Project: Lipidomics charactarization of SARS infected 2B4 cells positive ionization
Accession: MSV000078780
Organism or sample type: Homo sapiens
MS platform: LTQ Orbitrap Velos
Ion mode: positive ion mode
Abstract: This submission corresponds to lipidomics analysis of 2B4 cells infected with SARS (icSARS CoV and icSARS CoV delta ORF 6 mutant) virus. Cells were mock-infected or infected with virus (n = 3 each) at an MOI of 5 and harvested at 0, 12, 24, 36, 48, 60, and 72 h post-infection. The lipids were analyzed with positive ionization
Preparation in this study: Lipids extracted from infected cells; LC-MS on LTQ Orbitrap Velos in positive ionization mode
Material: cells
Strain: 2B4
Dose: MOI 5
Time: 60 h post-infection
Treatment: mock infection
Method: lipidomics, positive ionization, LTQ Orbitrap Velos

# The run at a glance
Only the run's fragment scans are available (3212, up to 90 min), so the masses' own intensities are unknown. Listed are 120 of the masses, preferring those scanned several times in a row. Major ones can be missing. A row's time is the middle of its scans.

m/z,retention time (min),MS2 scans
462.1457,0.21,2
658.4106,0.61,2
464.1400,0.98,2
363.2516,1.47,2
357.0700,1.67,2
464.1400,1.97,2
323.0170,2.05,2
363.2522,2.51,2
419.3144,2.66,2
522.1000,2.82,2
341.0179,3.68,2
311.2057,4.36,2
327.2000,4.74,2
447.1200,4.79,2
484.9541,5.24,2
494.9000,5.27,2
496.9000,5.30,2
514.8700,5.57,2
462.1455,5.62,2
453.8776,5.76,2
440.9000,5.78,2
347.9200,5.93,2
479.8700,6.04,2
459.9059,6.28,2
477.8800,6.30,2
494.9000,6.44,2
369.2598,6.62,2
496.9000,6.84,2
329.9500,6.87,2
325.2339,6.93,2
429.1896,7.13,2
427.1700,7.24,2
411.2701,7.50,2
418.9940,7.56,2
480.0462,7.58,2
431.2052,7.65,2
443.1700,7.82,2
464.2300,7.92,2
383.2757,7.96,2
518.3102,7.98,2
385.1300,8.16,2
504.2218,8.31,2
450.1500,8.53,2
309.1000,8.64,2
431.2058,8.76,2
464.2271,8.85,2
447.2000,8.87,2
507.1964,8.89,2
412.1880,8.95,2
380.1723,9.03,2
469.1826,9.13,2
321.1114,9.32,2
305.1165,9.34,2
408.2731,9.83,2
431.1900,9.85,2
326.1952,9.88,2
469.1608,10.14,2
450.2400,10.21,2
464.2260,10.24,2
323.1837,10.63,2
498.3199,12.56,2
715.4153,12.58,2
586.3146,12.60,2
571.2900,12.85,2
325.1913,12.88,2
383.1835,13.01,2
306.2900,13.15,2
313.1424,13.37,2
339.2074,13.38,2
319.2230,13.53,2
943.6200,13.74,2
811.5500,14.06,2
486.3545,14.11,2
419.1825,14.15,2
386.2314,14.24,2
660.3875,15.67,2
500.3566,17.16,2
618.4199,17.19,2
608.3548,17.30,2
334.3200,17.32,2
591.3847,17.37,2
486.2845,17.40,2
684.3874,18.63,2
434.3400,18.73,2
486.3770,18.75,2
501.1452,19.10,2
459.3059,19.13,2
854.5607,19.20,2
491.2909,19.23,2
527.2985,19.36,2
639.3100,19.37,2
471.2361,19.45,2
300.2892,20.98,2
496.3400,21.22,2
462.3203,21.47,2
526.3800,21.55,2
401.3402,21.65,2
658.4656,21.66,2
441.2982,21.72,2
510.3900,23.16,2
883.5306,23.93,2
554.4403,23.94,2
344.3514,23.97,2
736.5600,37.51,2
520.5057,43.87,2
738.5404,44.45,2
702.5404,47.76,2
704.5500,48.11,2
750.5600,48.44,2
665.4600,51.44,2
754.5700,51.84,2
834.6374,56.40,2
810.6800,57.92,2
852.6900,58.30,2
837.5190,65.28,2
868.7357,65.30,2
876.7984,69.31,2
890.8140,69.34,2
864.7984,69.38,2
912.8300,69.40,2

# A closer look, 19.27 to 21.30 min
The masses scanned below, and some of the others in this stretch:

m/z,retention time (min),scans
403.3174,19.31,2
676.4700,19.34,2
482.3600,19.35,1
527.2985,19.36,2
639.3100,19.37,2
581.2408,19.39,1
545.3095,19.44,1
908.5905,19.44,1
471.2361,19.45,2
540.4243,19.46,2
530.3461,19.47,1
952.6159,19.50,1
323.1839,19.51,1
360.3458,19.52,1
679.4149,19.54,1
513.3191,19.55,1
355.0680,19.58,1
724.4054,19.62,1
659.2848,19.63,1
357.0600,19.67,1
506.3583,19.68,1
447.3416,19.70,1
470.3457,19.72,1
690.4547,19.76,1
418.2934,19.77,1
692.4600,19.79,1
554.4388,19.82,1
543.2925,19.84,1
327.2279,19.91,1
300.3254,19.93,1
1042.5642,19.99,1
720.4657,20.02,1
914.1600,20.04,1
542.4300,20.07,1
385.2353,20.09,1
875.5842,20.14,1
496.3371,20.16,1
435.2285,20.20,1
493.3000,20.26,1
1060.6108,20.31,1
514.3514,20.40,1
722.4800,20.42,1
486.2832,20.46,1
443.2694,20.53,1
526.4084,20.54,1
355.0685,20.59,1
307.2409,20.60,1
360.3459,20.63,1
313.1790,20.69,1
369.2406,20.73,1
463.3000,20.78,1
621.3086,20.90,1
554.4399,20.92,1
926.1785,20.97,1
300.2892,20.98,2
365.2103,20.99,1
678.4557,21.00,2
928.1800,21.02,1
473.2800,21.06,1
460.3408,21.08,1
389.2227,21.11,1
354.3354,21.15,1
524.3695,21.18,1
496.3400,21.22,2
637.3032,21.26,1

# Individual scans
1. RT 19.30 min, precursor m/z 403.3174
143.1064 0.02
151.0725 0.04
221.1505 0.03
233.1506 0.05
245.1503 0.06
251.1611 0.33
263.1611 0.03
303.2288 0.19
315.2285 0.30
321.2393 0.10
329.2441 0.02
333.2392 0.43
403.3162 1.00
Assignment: Candidate ion formulas, none certain: C26H43O3+ 0.68; C21H43N2O5+ 0.28. If C26H43O3+: fragment formulas: 333.2392 C21H33O3+, 329.2441 C22H33O2+, 321.2393 C20H33O3+, 315.2285 C21H31O2+, 303.2288 C20H31O2+, 263.1611 C16H23O3+, 251.1611 C15H23O3+, 245.1503 C16H21O2+, 233.1506 C15H21O2+, 143.1064 C8H15O2+.

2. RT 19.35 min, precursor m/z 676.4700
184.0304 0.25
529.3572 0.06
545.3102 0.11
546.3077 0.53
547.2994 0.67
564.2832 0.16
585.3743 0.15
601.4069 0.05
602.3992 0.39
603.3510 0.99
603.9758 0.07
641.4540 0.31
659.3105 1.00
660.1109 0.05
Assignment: Best ion formula, uncertain: C39H64NO8+. What was isolated is the M+2 isotope of that ion.

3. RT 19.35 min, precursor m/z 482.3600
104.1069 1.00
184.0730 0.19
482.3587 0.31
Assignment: [M+H]+ of LPC O-16:0, C24H52NO6P; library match, given at the level the spectrum supports. Alternative with the same formula: PC O-16:0. (ether lysophosphatidylcholine).
Fragment ions: 104.1069: C5H14NO+; 184.0730: C5H15NO4P+; 482.3587: precursor

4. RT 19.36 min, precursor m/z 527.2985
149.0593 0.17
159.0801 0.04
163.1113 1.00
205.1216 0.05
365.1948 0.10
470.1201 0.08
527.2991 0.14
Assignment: C31H43O7+; most likely C31H42O7 as [M+H]+. No structure assigned.
Fragment ions: 149.0593: C9H9O2+; 159.0801: C11H11O+; 163.1113: C11H15O+; 205.1216: C13H17O2+; 365.1948: C20H29O6+; 527.2991: precursor
Chance of each structure: CC(C)(C)c1cc(CCC(=O)OCC2(COC(=O)CCc3ccc(O)c(C(C)(C)C)c3)COC2)ccc1O as [M+H]+ (in silico): 17%; CC(C)(C)c1cc(CCC(=O)OCC(CO)(CO)COC(=O)CCc2ccc(O)c(C(C)(C)C)c2)ccc1O as [M+H-H2O]+: 10%; something else: 73%

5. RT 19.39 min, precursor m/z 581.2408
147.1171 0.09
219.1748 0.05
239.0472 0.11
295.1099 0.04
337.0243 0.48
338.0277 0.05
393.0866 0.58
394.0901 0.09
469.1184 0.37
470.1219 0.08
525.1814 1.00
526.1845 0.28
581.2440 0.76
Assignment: Candidate ion formulas, none certain: C25H41O15+ 0.48. Precursor loses C4H8 to 525.1814. Fragments with one fitting formula: 147.1171 C11H15+.

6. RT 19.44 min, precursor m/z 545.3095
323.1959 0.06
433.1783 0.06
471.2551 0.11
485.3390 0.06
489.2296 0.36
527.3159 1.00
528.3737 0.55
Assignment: Best ion formula, uncertain: C31H45O8+. Another ion of the same compound would help confirm this. Some main peaks are unassigned, so the spectrum may be mixed.

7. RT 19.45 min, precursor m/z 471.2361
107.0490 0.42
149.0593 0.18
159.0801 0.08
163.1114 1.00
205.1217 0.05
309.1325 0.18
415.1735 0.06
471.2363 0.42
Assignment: C27H35O7+; most likely C27H34O7 as [M+H]+. No structure assigned.
Fragment ions: 107.0490: C7H7O+; 149.0593: C9H9O2+; 159.0801: C11H11O+; 163.1114: C11H15O+; 205.1217: C13H17O2+; 309.1325: C16H21O6+; 415.1735: C23H27O7+; 471.2363: precursor
Chance of each structure for C27H34O7 [M+H]+: CC(C)(C)c1cc(CCC(=O)OCC2(COC(=O)CCc3ccc(O)cc3)COC2)ccc1O (in silico): 17%; something else: 83%

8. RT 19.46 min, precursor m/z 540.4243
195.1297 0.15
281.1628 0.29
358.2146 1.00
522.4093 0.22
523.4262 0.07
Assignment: Best ion formula, uncertain: C31H58NO6+. Some main peaks are unassigned, so the spectrum may be mixed.

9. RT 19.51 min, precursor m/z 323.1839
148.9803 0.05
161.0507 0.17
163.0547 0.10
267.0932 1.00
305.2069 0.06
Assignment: Best ion formula, uncertain: C18H27O5+. A better scan would help confirm this. Some main peaks are unassigned, so the spectrum may be mixed.

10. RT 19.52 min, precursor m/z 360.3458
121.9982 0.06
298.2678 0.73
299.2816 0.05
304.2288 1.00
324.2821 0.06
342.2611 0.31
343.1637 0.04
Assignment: Best ion formula, uncertain: C21H46NO3+. A better scan would help confirm this. Some main peaks are unassigned, so the spectrum may be mixed.

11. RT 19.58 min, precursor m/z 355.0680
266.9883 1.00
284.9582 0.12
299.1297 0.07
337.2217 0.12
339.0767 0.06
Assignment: Reads as siloxane background ion. A better scan would help confirm this.

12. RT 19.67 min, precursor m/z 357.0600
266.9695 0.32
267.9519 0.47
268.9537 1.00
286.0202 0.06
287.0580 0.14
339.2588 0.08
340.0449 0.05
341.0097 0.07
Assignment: Reads as inorganic or metal-containing ion. A better scan would help confirm this.

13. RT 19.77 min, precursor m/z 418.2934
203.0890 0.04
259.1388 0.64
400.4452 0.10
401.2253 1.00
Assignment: Best ion formula, uncertain: C25H40NO4+. A better scan would help confirm this. Some main peaks are unassigned, so the spectrum may be mixed.

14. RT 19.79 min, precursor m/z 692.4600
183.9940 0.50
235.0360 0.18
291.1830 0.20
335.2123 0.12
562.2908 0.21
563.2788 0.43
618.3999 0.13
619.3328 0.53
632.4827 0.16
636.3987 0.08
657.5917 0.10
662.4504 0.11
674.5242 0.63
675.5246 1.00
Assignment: Best ion formula, uncertain: C41H62N3O6+. A better scan would help confirm this. Some main peaks are unassigned, so the spectrum may be mixed.

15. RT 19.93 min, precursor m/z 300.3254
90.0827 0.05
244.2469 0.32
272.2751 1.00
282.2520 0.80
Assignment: Best ion formula, uncertain: C19H42NO+. A better scan would help confirm this.

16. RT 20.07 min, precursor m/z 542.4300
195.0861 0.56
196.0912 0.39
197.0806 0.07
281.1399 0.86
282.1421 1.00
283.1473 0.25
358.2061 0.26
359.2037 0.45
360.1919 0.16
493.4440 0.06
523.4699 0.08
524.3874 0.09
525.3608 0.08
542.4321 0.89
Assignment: Best ion formula, uncertain: C31H58NO6+. What was isolated is the M+2 isotope of that ion.

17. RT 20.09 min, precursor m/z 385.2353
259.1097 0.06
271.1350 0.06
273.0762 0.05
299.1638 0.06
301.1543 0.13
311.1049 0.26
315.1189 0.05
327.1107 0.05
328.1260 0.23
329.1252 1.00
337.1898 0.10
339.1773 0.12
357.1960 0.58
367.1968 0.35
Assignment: Best ion formula, uncertain: C24H33O4+. A better scan would help confirm this. Some main peaks are unassigned, so the spectrum may be mixed.

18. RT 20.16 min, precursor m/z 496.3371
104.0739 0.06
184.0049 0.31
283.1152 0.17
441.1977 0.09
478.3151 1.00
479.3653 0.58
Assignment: Ion formula C24H51NO7P+; adduct and structure open. A better scan would help confirm this. Some main peaks are unassigned, so the spectrum may be mixed.

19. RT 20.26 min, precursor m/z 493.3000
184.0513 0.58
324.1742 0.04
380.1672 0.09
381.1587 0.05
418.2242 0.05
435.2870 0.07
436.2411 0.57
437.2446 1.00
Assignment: Candidate ion formulas, none certain: C23H46N2O7P+ 0.11.

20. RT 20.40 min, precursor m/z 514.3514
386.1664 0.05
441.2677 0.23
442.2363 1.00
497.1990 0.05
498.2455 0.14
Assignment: Best ion formula, uncertain: C31H48NO5+. A better scan would help confirm this. Some main peaks are unassigned, so the spectrum may be mixed.

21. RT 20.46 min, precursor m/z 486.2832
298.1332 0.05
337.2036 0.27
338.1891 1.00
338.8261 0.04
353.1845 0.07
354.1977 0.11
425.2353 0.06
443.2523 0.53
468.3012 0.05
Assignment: Best ion formula, uncertain: C28H40NO6+. A better scan would help confirm this.
Fragment ions: 338.1891: C25H24N+; 425.2353: C26H33O5+

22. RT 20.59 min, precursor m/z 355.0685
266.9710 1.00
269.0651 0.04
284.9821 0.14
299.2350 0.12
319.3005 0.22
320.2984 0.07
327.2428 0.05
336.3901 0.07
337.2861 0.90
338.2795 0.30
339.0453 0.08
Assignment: Reads as siloxane background ion. A better scan would help confirm this.

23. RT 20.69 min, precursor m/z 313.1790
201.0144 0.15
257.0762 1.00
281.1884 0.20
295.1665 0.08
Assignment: Best ion formula, uncertain: C20H25O3+. A better scan would help confirm this. Some main peaks are unassigned, so the spectrum may be mixed.

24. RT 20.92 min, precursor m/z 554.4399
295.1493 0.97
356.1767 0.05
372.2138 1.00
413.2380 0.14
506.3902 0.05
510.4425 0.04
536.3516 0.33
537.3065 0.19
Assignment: Ion formula C32H60NO6+; adduct and structure open. A better scan would help confirm this.

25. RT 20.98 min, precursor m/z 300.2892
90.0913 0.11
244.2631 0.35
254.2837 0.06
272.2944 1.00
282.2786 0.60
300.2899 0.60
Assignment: C18H38NO2+; most likely C18H37NO2 as [M+H]+. No structure assigned.
Fragment ions: 90.0913: C4H12NO+; 244.2631: C15H34NO+; 254.2837: C17H36N+; 272.2944: C17H38NO+; 282.2786: C18H36NO+; 300.2899: precursor

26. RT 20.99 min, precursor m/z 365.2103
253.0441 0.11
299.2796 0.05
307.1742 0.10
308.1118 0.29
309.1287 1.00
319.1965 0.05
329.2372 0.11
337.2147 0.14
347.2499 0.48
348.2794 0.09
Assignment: Precursor loses CO to 337.2147, HCl to 329.2372.

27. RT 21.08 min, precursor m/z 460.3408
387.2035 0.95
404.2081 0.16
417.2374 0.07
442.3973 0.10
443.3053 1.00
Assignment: Best ion formula, uncertain: C28H46NO4+. A better scan would help confirm this. Some main peaks are unassigned, so the spectrum may be mixed.

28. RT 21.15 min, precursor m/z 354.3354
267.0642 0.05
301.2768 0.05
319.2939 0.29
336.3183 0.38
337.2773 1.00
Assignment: Best ion formula, uncertain: C22H44NO2+. A better scan would help confirm this. Some main peaks are unassigned, so the spectrum may be mixed.

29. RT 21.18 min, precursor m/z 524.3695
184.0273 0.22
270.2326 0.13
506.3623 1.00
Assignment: Best ion formula, uncertain: C26H55NO7P+. A better scan would help confirm this.
Fragment ions: 506.3623: C26H53NO6P+

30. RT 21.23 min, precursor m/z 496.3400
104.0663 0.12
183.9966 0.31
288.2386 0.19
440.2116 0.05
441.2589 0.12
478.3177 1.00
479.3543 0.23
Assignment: Ion formula C24H51NO7P+; adduct and structure open. A better scan would help confirm this. Some main peaks are unassigned, so the spectrum may be mixed.

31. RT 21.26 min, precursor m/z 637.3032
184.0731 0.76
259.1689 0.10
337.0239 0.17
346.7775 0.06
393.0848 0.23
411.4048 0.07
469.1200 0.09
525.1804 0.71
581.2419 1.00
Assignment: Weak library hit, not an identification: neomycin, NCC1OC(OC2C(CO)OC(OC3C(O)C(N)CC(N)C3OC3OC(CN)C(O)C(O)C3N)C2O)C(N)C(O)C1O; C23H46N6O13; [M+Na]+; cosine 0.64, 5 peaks. Candidate ion formulas, none certain: C29H49O15+ 0.35; C27H50NaO15+ 0.12. Precursor loses C4H8 to 581.2419.

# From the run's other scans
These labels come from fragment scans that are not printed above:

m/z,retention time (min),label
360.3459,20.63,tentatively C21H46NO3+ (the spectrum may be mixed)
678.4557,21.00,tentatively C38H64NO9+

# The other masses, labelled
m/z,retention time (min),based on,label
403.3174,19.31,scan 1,unlabelled
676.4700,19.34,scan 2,perhaps an isotope peak of C39H64NO8+
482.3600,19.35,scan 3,"putatively LPC O-16:0 or an isomer, C24H52NO6P [M+H]+"
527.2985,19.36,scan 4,probably C31H42O7 [M+H]+
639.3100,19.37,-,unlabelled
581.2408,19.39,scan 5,unlabelled
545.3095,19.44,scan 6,tentatively C31H45O8+ (the spectrum may be mixed)
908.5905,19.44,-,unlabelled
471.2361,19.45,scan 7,probably C27H34O7 [M+H]+
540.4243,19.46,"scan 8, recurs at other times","tentatively C31H58NO6+ (the spectrum may be mixed) (perhaps background, or a peak's tail)"
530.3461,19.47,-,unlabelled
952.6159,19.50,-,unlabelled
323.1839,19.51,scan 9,tentatively C18H27O5+ (the spectrum may be mixed)
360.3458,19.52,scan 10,tentatively C21H46NO3+ (the spectrum may be mixed)
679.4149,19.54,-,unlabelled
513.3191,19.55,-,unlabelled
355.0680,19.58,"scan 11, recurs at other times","probably a siloxane background ion (perhaps background, or a peak's tail)"
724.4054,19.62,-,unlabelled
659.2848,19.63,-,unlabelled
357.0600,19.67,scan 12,probably an inorganic or metal-containing ion
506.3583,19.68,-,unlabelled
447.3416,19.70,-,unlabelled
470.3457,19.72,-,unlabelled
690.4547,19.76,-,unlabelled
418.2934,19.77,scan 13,tentatively C25H40NO4+ (the spectrum may be mixed)
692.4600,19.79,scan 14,tentatively C41H62N3O6+ (the spectrum may be mixed)
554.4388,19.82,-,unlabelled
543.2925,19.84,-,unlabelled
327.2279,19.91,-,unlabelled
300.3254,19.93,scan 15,tentatively C19H42NO+
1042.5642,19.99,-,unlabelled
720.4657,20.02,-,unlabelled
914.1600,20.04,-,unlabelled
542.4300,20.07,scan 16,perhaps an isotope peak of C31H58NO6+
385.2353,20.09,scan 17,tentatively C24H33O4+ (the spectrum may be mixed)
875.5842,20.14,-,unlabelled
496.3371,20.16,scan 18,probably C24H51NO7P+ (the spectrum may be mixed)
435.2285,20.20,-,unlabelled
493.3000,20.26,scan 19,unlabelled
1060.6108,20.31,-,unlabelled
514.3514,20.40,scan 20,tentatively C31H48NO5+ (the spectrum may be mixed)
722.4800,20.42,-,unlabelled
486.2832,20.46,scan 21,tentatively C28H40NO6+
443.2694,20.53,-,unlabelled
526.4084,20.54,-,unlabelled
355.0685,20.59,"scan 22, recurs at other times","probably a siloxane background ion (perhaps background, or a peak's tail)"
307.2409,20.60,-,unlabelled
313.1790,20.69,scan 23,tentatively C20H25O3+ (the spectrum may be mixed)
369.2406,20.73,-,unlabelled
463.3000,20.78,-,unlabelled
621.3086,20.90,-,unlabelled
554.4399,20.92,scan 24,probably C32H60NO6+
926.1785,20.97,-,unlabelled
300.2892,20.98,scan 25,probably C18H37NO2 [M+H]+
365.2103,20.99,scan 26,unlabelled
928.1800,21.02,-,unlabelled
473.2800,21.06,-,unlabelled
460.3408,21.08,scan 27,tentatively C28H46NO4+ (the spectrum may be mixed)
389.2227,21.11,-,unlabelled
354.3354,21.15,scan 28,tentatively C22H44NO2+ (the spectrum may be mixed)
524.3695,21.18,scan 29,tentatively C26H55NO7P+
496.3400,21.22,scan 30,probably C24H51NO7P+ (the spectrum may be mixed)
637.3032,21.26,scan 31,unlabelled